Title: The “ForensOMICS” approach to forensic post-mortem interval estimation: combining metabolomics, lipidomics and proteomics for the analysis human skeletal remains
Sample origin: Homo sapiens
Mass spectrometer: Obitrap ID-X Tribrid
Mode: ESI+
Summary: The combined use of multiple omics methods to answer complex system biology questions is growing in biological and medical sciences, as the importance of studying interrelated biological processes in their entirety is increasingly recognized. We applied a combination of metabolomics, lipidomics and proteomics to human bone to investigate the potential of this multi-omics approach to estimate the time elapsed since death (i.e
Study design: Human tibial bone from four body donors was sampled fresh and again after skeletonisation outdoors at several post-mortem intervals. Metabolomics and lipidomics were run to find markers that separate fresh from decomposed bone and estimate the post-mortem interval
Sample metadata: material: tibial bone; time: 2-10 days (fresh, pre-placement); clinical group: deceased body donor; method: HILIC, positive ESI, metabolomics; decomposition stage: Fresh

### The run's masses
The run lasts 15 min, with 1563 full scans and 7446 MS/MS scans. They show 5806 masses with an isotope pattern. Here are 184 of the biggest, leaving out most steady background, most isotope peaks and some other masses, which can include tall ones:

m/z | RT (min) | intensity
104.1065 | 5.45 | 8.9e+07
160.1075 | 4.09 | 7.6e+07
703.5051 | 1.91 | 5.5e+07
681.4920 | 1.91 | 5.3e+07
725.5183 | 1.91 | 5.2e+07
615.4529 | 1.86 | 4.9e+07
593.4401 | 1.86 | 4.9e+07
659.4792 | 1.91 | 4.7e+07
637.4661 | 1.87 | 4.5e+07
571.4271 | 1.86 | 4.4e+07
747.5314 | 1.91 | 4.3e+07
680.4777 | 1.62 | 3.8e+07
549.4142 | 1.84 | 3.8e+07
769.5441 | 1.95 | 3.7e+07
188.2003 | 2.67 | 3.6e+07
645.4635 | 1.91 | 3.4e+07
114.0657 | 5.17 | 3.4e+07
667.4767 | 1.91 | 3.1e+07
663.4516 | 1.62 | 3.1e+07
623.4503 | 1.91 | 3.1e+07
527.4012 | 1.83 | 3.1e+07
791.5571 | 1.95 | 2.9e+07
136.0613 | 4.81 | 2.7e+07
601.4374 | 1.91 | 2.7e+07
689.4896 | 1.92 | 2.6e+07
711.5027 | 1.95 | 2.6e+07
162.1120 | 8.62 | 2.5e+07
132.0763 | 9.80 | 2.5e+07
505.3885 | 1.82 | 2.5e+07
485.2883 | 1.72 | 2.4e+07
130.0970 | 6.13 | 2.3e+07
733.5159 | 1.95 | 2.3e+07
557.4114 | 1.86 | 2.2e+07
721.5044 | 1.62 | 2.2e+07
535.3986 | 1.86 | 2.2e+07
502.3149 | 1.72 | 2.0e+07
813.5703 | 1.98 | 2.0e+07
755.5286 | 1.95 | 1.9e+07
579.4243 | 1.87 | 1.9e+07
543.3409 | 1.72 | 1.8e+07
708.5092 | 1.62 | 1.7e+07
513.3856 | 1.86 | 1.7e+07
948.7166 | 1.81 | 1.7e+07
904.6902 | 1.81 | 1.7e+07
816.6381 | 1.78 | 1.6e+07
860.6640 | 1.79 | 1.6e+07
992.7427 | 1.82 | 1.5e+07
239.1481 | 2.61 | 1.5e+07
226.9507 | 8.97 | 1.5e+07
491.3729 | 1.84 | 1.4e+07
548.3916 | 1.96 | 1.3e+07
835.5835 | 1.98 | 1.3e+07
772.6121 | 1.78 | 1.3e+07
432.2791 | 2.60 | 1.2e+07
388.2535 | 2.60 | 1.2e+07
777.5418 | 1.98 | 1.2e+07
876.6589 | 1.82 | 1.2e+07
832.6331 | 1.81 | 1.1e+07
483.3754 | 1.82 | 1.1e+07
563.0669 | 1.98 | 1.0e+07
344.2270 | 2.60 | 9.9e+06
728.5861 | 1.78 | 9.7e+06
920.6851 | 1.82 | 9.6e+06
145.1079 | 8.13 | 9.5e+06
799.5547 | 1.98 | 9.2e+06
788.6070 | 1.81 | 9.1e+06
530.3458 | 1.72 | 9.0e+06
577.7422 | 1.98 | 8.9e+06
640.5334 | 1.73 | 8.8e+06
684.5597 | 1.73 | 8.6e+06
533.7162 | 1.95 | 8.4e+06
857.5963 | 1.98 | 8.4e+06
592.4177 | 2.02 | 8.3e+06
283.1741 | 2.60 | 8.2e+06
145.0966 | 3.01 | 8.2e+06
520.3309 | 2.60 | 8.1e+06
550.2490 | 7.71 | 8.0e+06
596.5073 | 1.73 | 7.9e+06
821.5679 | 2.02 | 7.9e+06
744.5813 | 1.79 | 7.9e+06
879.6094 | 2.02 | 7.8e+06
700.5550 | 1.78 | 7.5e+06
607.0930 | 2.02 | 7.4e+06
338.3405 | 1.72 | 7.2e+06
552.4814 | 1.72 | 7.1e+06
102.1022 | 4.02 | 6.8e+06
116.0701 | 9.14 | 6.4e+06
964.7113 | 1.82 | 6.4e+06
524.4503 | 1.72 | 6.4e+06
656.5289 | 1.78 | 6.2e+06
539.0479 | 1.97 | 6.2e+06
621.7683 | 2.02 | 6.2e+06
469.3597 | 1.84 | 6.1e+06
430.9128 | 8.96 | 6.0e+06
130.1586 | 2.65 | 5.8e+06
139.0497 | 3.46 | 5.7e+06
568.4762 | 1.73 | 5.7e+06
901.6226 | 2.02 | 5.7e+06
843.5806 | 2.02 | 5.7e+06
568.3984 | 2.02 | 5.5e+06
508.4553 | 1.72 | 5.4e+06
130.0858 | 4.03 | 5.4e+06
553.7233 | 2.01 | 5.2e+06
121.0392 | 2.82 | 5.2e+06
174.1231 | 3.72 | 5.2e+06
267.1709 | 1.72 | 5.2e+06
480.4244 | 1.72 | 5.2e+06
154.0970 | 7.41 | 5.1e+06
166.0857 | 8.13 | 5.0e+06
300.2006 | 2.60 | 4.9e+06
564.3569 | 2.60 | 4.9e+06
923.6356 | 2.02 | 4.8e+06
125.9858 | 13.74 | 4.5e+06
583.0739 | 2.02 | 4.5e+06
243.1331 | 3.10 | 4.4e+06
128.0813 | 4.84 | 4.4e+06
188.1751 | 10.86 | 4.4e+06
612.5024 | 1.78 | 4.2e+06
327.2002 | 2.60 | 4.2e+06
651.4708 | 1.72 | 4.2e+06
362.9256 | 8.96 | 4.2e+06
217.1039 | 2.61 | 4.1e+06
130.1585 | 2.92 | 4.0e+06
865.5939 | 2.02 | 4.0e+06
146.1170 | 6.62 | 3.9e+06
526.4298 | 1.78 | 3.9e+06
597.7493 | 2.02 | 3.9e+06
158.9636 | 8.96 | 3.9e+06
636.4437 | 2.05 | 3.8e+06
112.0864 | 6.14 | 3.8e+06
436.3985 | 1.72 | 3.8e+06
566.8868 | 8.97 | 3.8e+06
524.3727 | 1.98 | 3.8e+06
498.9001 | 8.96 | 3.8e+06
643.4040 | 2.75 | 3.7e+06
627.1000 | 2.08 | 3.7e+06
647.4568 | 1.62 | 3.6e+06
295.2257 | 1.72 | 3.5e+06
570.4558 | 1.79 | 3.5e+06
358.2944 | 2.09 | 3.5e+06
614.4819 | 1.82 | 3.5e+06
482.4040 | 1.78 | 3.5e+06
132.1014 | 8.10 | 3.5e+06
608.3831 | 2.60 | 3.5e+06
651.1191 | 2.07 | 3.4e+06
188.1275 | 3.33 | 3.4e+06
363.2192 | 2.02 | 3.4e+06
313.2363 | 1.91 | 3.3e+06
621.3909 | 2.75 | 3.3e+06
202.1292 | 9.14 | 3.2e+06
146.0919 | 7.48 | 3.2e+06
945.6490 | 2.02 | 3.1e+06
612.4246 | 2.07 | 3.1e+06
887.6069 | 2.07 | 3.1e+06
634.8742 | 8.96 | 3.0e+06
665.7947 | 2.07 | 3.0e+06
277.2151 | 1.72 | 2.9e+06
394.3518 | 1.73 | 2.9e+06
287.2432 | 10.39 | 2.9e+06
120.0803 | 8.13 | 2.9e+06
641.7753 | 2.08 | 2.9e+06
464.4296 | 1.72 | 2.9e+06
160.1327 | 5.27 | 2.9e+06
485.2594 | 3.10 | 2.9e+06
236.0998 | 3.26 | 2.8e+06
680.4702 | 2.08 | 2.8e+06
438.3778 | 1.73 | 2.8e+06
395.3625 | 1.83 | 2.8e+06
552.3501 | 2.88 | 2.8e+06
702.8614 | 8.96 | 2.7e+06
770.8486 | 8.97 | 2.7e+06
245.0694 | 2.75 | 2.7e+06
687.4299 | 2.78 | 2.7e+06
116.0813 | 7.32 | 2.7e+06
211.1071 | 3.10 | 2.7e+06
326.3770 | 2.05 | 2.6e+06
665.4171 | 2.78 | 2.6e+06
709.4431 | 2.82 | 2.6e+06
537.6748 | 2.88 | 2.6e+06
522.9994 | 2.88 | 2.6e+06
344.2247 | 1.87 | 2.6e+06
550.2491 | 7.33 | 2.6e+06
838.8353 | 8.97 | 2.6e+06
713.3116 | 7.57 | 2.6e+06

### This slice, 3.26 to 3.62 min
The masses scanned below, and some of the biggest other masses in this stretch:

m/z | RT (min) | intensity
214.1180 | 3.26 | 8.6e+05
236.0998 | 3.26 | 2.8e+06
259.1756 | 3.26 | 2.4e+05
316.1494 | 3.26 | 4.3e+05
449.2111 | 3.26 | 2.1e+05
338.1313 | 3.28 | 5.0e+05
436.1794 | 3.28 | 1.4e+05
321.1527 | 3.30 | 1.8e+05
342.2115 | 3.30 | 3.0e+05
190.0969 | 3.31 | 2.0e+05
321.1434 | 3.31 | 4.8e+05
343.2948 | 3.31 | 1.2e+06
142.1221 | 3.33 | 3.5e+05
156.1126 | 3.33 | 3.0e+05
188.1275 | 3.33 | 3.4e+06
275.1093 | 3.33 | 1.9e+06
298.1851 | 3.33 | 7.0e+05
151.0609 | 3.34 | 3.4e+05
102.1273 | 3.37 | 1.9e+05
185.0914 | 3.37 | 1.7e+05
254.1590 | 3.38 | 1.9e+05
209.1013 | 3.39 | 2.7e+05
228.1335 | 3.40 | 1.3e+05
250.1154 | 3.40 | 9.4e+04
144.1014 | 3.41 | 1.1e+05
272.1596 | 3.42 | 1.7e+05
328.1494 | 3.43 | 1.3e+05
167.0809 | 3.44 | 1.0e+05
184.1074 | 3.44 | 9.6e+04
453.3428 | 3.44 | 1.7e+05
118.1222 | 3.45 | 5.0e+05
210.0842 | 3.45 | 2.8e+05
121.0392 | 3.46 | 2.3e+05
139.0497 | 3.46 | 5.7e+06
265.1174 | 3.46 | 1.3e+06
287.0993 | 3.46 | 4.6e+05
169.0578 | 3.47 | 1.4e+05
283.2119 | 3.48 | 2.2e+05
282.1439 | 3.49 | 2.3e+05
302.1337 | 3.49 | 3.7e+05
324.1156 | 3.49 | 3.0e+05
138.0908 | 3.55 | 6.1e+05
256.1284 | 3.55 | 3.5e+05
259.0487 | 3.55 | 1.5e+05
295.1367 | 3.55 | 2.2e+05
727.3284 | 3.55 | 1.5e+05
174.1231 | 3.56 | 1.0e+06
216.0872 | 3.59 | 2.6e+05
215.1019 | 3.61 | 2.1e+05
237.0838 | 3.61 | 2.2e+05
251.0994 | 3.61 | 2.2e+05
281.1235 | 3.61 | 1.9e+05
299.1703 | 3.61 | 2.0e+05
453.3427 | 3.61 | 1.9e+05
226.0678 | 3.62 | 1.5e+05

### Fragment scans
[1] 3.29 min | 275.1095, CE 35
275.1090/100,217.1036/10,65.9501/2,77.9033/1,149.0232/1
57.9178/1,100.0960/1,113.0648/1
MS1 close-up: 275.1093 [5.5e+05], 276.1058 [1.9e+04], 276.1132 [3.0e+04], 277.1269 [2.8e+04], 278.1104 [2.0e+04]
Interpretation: Ion formula probably C10H20NaO7+. This scan alone may not settle the call.
Annotated peaks:
m/z 275.1090 C10H20NaO7+ precursor
m/z 217.1036 C8H18NaO5+ loss of C2H2O2

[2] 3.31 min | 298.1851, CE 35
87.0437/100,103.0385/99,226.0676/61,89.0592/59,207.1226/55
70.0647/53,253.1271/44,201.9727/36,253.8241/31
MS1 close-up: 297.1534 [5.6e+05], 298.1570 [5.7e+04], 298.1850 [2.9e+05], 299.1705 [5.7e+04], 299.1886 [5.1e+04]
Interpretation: Ion formula C12H28NO7+; adduct and structure open.
Annotated peaks:
m/z 253.1271 C10H21O7+ loss of C2H7N
m/z 207.1226 C9H19O5+ loss of C3H9NO2
m/z 103.0385 C4H7O3+
m/z 89.0592 C4H9O2+
m/z 87.0437 C4H7O2+

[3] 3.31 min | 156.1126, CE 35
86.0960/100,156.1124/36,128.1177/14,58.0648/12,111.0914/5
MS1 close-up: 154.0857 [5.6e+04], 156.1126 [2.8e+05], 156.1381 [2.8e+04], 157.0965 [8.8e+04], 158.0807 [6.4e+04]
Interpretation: C7H14N3O+; most likely C7H13N3O as [M+H]+. No structure assigned.
Annotated peaks:
m/z 156.1124 C7H14N3O+ precursor
m/z 128.1177 C6H14N3+ loss of CO
m/z 111.0914 C6H11N2+ loss of CH3NO
m/z 86.0960 C5H12N+ loss of C2H2N2O
m/z 58.0648 C3H8N+ loss of C4H6N2O
Possible structures for C7H13N3O [M+H]+ (probability):
2-amino-4-butan-2-yl-1,4-dihydroimidazol-5-one, CCC(C)C1N=C(N)NC1=O (0.12)
none of these (0.88)

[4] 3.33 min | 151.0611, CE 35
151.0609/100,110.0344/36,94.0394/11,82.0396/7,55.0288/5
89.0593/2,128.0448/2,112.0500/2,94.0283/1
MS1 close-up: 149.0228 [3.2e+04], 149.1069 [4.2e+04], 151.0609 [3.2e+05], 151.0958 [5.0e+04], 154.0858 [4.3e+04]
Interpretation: Ion formula C6H7N4O+; adduct and structure open. Class: Imidazopyrimidines.
Annotated peaks:
m/z 151.0609 C6H7N4O+ precursor
m/z 112.0500 C4H6N3O+ loss of C2HN
m/z 110.0344 C4H4N3O+ loss of C2H3N
m/z 94.0394 C4H4N3+ loss of C2H3NO
m/z 94.0283 C5H4NO+ loss of CH3N3
m/z 82.0396 C3H4N3+ loss of C3H3NO
m/z 55.0288 C2H3N2+ loss of C4H4N2O

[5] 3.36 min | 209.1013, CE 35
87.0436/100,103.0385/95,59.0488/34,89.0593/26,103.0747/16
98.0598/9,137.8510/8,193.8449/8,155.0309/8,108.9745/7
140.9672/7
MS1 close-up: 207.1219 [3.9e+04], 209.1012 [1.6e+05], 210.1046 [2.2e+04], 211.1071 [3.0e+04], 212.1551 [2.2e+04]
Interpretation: Ion formula C8H17O6+; adduct and structure open.
Annotated peaks:
m/z 103.0747 C5H11O2+
m/z 103.0385 C4H7O3+
m/z 89.0593 C4H9O2+
m/z 87.0436 C4H7O2+
m/z 59.0488 C3H7O+

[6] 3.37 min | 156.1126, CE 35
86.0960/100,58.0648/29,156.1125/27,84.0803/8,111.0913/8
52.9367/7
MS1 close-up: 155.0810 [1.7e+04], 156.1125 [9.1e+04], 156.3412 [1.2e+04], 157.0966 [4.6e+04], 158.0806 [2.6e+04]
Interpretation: C7H14N3O+; most likely C7H13N3O as [M+H]+. No structure assigned.
Annotated peaks:
m/z 156.1125 C7H14N3O+ precursor
m/z 111.0913 C6H11N2+ loss of CH3NO
m/z 86.0960 C5H12N+ loss of C2H2N2O
m/z 84.0803 C5H10N+ loss of C2H4N2O
m/z 58.0648 C3H8N+ loss of C4H6N2O

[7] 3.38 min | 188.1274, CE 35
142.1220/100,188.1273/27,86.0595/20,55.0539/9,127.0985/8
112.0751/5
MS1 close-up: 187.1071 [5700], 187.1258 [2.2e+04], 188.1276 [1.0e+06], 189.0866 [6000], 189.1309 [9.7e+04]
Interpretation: Likely 4-methyl-2-(2-oxopropylamino)pentanoic acid, CC(=O)CNC(CC(C)C)C(=O)O or a close isomer (C9H17NO3, [M+H]+). Class: Carboxylic acids and derivatives.
Annotated peaks:
m/z 188.1273 C9H18NO3+ precursor
m/z 142.1220 C8H16NO+ loss of CH2O2
m/z 112.0751 C6H10NO+ loss of C3H8O2
m/z 86.0595 C4H8NO+
m/z 55.0539 C4H7+

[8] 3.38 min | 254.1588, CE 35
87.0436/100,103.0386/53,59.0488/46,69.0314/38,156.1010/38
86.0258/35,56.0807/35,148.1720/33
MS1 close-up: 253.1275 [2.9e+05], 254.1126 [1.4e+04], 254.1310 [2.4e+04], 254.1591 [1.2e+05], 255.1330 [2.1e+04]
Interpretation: Ion formula probably C10H24NO6+.
Annotated peaks:
m/z 156.1010 C8H14NO2+
m/z 103.0386 C4H7O3+
m/z 87.0436 C4H7O2+
m/z 59.0488 C3H7O+
Possible structures for C10H20O6 [M+NH4]+ (probability):
COCC1OC(O)C(OC)C(OC)C1OC (0.12)
none of these (0.88)

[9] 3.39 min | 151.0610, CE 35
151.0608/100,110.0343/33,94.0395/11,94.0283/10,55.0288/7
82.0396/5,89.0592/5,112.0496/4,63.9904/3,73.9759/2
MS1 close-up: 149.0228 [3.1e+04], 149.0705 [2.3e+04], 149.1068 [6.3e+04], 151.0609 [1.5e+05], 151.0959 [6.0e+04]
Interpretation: Ion formula C6H7N4O+; adduct and structure open. Class: Imidazopyrimidines.
Annotated peaks:
m/z 151.0608 C6H7N4O+ precursor
m/z 112.0496 C4H6N3O+ loss of C2HN
m/z 110.0343 C4H4N3O+ loss of C2H3N
m/z 94.0395 C4H4N3+ loss of C2H3NO
m/z 94.0283 C5H4NO+ loss of CH3N3
m/z 82.0396 C3H4N3+ loss of C3H3NO
m/z 55.0288 C2H3N2+ loss of C4H4N2O

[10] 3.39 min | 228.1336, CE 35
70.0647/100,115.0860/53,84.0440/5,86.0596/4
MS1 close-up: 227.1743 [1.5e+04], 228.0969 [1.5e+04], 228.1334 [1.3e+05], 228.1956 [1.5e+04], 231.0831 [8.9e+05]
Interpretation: [M+H]+ of C10H17N3O3; a weak lead is 1-[2-(propanoylamino)acetyl]pyrrolidine-2-carboxamide, CCC(=O)NCC(=O)N1CCCC1C(N)=O or something close to it. Class: Carboxylic acids and derivatives.
Annotated peaks:
m/z 115.0860 C5H11N2O+
m/z 86.0596 C4H8NO+
m/z 84.0440 C4H6NO+
m/z 70.0647 C4H8N+

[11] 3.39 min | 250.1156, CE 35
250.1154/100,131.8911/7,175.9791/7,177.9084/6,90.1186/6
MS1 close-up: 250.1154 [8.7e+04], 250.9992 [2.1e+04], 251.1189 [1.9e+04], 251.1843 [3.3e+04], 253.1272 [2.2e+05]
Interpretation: Comes out with scan 10, and together they fit one molecule, C10H17N3O3, as [M+H]+ there and [M+Na]+ here. That would make the ion C10H17N3NaO3+.

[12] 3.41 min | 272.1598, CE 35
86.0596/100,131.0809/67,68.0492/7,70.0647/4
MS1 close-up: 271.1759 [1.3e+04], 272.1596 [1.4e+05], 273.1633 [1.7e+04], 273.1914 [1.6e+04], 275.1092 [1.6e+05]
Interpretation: C12H22N3O4+; most likely C12H21N3O4 as [M+H]+. No structure assigned. Class: Carboxylic acids and derivatives.
Annotated peaks:
m/z 131.0809 C5H11N2O2+
m/z 86.0596 C4H8NO+
m/z 70.0647 C4H8N+
m/z 68.0492 C4H6N+

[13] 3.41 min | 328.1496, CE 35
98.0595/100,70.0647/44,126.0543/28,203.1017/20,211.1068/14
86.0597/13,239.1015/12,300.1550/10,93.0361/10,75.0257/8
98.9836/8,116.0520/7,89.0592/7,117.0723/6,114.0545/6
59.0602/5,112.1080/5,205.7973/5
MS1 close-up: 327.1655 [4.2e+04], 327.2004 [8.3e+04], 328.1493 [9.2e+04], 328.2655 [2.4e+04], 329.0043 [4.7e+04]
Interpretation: C14H22N3O6+; most likely C14H21N3O6 as [M+H]+. No structure assigned.
Annotated peaks:
m/z 239.1015 C11H15N2O4+ loss of C3H7NO2
m/z 211.1068 C10H15N2O3+
m/z 203.1017 C8H15N2O4+
m/z 126.0543 C6H8NO2+
m/z 114.0545 C5H8NO2+
m/z 98.0595 C5H8NO+
m/z 89.0592 C4H9O2+
m/z 86.0597 C4H8NO+
m/z 70.0647 C4H8N+
m/z 59.0602 C2H7N2+
Possible structures for C14H21N3O6 [M+H]+ (probability):
CC(NC(=O)C1CC(O)CN1C(=O)C1CCCN1C=O)C(=O)O (in silico) (0.22)
none of these (0.78)

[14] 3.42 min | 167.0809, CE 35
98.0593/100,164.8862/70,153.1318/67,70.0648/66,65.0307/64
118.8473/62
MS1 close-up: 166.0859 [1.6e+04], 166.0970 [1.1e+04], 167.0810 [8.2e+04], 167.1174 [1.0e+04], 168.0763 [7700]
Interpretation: C8H11N2O2+; most likely C8H10N2O2 as [M+H]+. No structure assigned. Much of the strong signal is not assigned to this ion.

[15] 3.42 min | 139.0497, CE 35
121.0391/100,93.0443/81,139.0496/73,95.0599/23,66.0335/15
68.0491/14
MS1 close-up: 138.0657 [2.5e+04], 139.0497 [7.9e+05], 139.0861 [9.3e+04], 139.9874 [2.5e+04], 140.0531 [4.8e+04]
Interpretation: C6H6N2O2, seen as [M+H]+. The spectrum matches Urocanic acid, O=C(O)C=Cc1cnc[nH]1 (MSI level 2). Compound class: Organoheterocyclic compounds > Azoles.
Annotated peaks:
m/z 139.0496 C6H7N2O2+ precursor
m/z 121.0391 C6H5N2O+ loss of H2O
m/z 95.0599 C5H7N2+ loss of CO2
m/z 93.0443 C5H5N2+ loss of CH2O2
m/z 68.0491 C4H6N+ loss of C2HNO2
m/z 66.0335 C4H4N+ loss of C2H3NO2

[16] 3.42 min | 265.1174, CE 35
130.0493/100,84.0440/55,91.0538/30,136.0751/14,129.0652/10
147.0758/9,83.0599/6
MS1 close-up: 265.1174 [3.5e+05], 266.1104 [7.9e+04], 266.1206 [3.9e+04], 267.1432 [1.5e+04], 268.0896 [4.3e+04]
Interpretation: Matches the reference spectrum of Phenylacetylglutamine. Formula C13H16N2O4, ion [M+H]+, structure N=C(O)CCC(N=C(O)Cc1ccccc1)C(=O)O. Compound class: Organic acids and derivatives > Carboxylic acids and derivatives.
Annotated peaks:
m/z 147.0758 C5H11N2O3+
m/z 136.0751 C8H10NO+
m/z 130.0493 C5H8NO3+
m/z 129.0652 C5H9N2O2+
m/z 91.0538 C7H7+ benzyl/tropylium
m/z 84.0440 C4H6NO+
m/z 83.0599 C4H7N2+

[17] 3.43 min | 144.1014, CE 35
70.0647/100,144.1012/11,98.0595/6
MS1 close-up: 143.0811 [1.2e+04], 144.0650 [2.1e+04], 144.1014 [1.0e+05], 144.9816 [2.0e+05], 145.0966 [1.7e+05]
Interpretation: Ion formula C7H14NO2+; adduct and structure open.
Annotated peaks:
m/z 144.1012 C7H14NO2+ precursor
m/z 98.0595 C5H8NO+ loss of C2H6O
m/z 70.0647 C4H8N+ loss of C3H6O2

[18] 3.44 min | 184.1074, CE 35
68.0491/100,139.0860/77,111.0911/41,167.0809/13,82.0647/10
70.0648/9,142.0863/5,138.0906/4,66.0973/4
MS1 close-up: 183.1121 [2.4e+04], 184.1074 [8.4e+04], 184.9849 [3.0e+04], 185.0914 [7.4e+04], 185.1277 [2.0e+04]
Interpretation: C8H14N3O2+; most likely C8H13N3O2 as [M+H]+. No structure assigned. Class: Carboxylic acids and derivatives.
Annotated peaks:
m/z 167.0809 C8H11N2O2+ loss of NH3
m/z 142.0863 C7H12NO2+ loss of CH2N2
m/z 139.0860 C7H11N2O+ loss of CH3NO
m/z 111.0911 C6H11N2+ loss of C2H3NO2
m/z 82.0647 C5H8N+
m/z 70.0648 C4H8N+
m/z 68.0491 C4H6N+

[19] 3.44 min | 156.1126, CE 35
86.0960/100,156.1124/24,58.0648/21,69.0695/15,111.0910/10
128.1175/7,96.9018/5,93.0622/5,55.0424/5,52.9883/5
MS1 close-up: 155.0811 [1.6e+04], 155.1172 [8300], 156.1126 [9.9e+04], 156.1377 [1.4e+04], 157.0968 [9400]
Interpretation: C7H14N3O+; most likely C7H13N3O as [M+H]+. No structure assigned.
Annotated peaks:
m/z 156.1124 C7H14N3O+ precursor
m/z 128.1175 C6H14N3+ loss of CO
m/z 111.0910 C6H11N2+ loss of CH3NO
m/z 86.0960 C5H12N+ loss of C2H2N2O
m/z 69.0695 C5H9+ loss of C2H5N3O
m/z 58.0648 C3H8N+ loss of C4H6N2O
Possible structures for C7H13N3O [M+H]+ (probability):
2-amino-4-butan-2-yl-1,4-dihydroimidazol-5-one, CCC(C)C1N=C(N)NC1=O (0.12)
none of these (0.88)

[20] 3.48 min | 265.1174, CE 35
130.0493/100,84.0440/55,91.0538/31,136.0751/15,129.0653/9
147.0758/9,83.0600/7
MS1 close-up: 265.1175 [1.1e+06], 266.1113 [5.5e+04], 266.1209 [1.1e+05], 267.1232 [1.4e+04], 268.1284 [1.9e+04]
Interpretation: Level 2: Phenylacetylglutamine | C13H16N2O4 | [M+H]+ | N=C(O)CCC(N=C(O)Cc1ccccc1)C(=O)O. Compound class: Organic acids and derivatives / Carboxylic acids and derivatives.
Annotated peaks:
m/z 147.0758 C5H11N2O3+
m/z 136.0751 C8H10NO+
m/z 130.0493 C5H8NO3+
m/z 129.0653 C5H9N2O2+
m/z 91.0538 C7H7+ benzyl/tropylium
m/z 84.0440 C4H6NO+
m/z 83.0600 C4H7N2+

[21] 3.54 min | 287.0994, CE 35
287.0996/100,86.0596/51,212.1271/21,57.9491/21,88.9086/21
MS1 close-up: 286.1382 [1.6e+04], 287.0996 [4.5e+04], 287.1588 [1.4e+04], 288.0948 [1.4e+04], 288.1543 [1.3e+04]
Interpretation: Appears at about the same time as scan 16, and together they fit one molecule, C13H16N2O4, as [M+H]+ there and [M+Na]+ here. So this ion is probably C13H16N2NaO4+.

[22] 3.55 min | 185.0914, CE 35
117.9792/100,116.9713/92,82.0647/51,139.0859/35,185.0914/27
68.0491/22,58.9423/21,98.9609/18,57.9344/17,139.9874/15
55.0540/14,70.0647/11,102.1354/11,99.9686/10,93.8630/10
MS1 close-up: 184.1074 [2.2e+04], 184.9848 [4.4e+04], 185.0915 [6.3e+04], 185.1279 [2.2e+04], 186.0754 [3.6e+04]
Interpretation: Ion formula probably C8H13N2O3+. Much of the strong signal is not assigned to this ion. The spectrum may be mixed.

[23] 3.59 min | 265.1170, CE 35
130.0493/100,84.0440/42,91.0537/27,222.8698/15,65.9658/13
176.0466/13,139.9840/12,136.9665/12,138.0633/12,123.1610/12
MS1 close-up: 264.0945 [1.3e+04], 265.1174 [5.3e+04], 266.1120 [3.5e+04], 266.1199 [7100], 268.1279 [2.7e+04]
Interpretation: [M+H]+ of C13H16N2O4, probably Phenylacetylglutamine, NC(=O)CCC(NC(=O)Cc1ccccc1)C(=O)O. Class: Carboxylic acids and derivatives.
Annotated peaks:
m/z 176.0466 C10H8O3+•
m/z 139.9840 C4N2O4+•
m/z 130.0493 C5H8NO3+
m/z 91.0537 C7H7+ benzyl/tropylium
m/z 84.0440 C4H6NO+
Possible structures for C13H16N2O4 [M+H]+ (probability):
Phenylacetylglutamine, NC(=O)CCC(NC(=O)Cc1ccccc1)C(=O)O (0.70)
none of these (0.30)

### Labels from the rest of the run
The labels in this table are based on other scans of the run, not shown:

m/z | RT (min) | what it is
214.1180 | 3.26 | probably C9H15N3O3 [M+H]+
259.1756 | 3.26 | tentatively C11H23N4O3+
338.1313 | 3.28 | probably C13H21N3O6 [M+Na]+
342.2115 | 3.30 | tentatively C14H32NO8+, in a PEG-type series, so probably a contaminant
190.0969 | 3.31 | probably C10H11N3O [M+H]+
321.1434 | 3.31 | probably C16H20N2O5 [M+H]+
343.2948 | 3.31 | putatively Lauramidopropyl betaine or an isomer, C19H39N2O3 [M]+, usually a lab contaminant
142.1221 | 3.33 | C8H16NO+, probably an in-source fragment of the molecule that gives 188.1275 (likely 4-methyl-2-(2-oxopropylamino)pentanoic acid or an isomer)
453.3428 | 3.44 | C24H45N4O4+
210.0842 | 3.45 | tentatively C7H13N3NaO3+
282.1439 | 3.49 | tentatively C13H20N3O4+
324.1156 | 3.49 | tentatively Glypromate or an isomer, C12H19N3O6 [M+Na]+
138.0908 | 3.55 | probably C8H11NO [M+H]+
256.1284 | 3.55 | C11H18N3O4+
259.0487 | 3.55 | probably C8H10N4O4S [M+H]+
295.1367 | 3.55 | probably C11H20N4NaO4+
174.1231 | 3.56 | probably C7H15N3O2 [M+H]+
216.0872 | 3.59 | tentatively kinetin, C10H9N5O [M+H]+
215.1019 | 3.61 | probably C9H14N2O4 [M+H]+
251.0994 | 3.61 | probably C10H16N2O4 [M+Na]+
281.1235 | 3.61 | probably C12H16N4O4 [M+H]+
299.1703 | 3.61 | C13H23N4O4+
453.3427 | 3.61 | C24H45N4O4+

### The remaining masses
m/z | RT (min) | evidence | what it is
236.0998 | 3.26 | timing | probably [M+Na]+ of the molecule that gives 214.1180 (C9H15N3O3)
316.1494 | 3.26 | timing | probably [M+H]+ of the molecule that gives 338.1313 (C13H21N3O6)
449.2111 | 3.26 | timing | probably [2M+Na]+ of the molecule that gives 214.1180 (C9H15N3O3)
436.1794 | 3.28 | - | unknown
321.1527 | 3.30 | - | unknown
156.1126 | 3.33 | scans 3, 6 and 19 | probably C7H13N3O [M+H]+
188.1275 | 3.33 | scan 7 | likely 4-methyl-2-(2-oxopropylamino)pentanoic acid or an isomer, C9H17NO3 [M+H]+
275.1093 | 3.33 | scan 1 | tentatively C10H20NaO7+
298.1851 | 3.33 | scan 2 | C12H28NO7+, in a PEG-type series, so probably a contaminant
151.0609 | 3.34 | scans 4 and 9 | C6H7N4O+
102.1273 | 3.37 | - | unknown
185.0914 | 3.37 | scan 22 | tentatively C8H13N2O3+ (the spectrum may be mixed)
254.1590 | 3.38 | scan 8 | tentatively C10H24NO6+, in a PEG-type series, so probably a contaminant
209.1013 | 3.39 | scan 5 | C8H17O6+
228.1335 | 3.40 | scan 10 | tentatively 1-[2-(propanoylamino)acetyl]pyrrolidine-2-carboxamide or an isomer, C10H17N3O3 [M+H]+
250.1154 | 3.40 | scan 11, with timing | probably [M+Na]+ of the molecule that gives 228.1335 (C10H17N3O3)
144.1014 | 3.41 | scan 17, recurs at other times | C7H14NO2+ (perhaps background, or a peak's tail)
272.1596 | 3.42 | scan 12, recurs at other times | probably C12H21N3O4 [M+H]+ (perhaps background, or a peak's tail)
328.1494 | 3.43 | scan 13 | probably C14H21N3O6 [M+H]+
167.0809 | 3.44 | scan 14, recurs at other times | probably C8H10N2O2 [M+H]+ (the spectrum may be mixed) (perhaps background, or a peak's tail)
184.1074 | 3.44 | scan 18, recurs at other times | probably C8H13N3O2 [M+H]+ (perhaps background, or a peak's tail)
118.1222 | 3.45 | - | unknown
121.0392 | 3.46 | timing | probably [M+H-H2O]+ of the molecule that gives 139.0497 (putatively Urocanic acid)
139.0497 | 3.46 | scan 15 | putatively Urocanic acid, C6H6N2O2 [M+H]+
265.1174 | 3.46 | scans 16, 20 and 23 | putatively Phenylacetylglutamine, C13H16N2O4 [M+H]+
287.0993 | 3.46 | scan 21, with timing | probably [M+Na]+ of the molecule that gives 265.1174 (putatively Phenylacetylglutamine)
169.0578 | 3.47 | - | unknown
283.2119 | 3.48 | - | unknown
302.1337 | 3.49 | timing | probably [M+H]+ of the molecule that gives 324.1156 (tentatively Glypromate or an isomer)
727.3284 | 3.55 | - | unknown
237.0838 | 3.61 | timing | probably [M+Na]+ of the molecule that gives 215.1019 (C9H14N2O4)
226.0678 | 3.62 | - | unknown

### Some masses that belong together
- At 3.26 min, 3 masses probably come from one molecule, C9H15N3O3: 214.1180 [M+H]+, 236.0998 [M+Na]+ and 449.2111 [2M+Na]+.
- At 3.28 min, 2 masses probably come from one molecule, C13H21N3O6: 338.1313 [M+Na]+ and 316.1494 [M+H]+.
- At 3.33 min, 2 masses probably come from one molecule, likely 4-methyl-2-(2-oxopropylamino)pentanoic acid or an isomer (C9H17NO3): 188.1275 [M+H]+ and 142.1221 fragment.
- At 3.40 min, 2 masses probably come from one molecule, tentatively 1-[2-(propanoylamino)acetyl]pyrrolidine-2-carboxamide or an isomer (C10H17N3O3): 228.1335 [M+H]+ and 250.1154 [M+Na]+.
- At 3.46 min, 2 masses probably come from one molecule, putatively Urocanic acid (C6H6N2O2): 139.0497 [M+H]+ and 121.0392 [M+H-H2O]+.
- At 3.46 min, 2 masses probably come from one molecule, putatively Phenylacetylglutamine (C13H16N2O4): 265.1174 [M+H]+ and 287.0993 [M+Na]+.
- At 3.49 min, 2 masses probably come from one molecule, tentatively Glypromate or an isomer (C12H19N3O6): 324.1156 [M+Na]+ and 302.1337 [M+H]+.
- At 3.61 min, 2 masses probably come from one molecule, C9H14N2O4: 215.1019 [M+H]+ and 237.0838 [M+Na]+.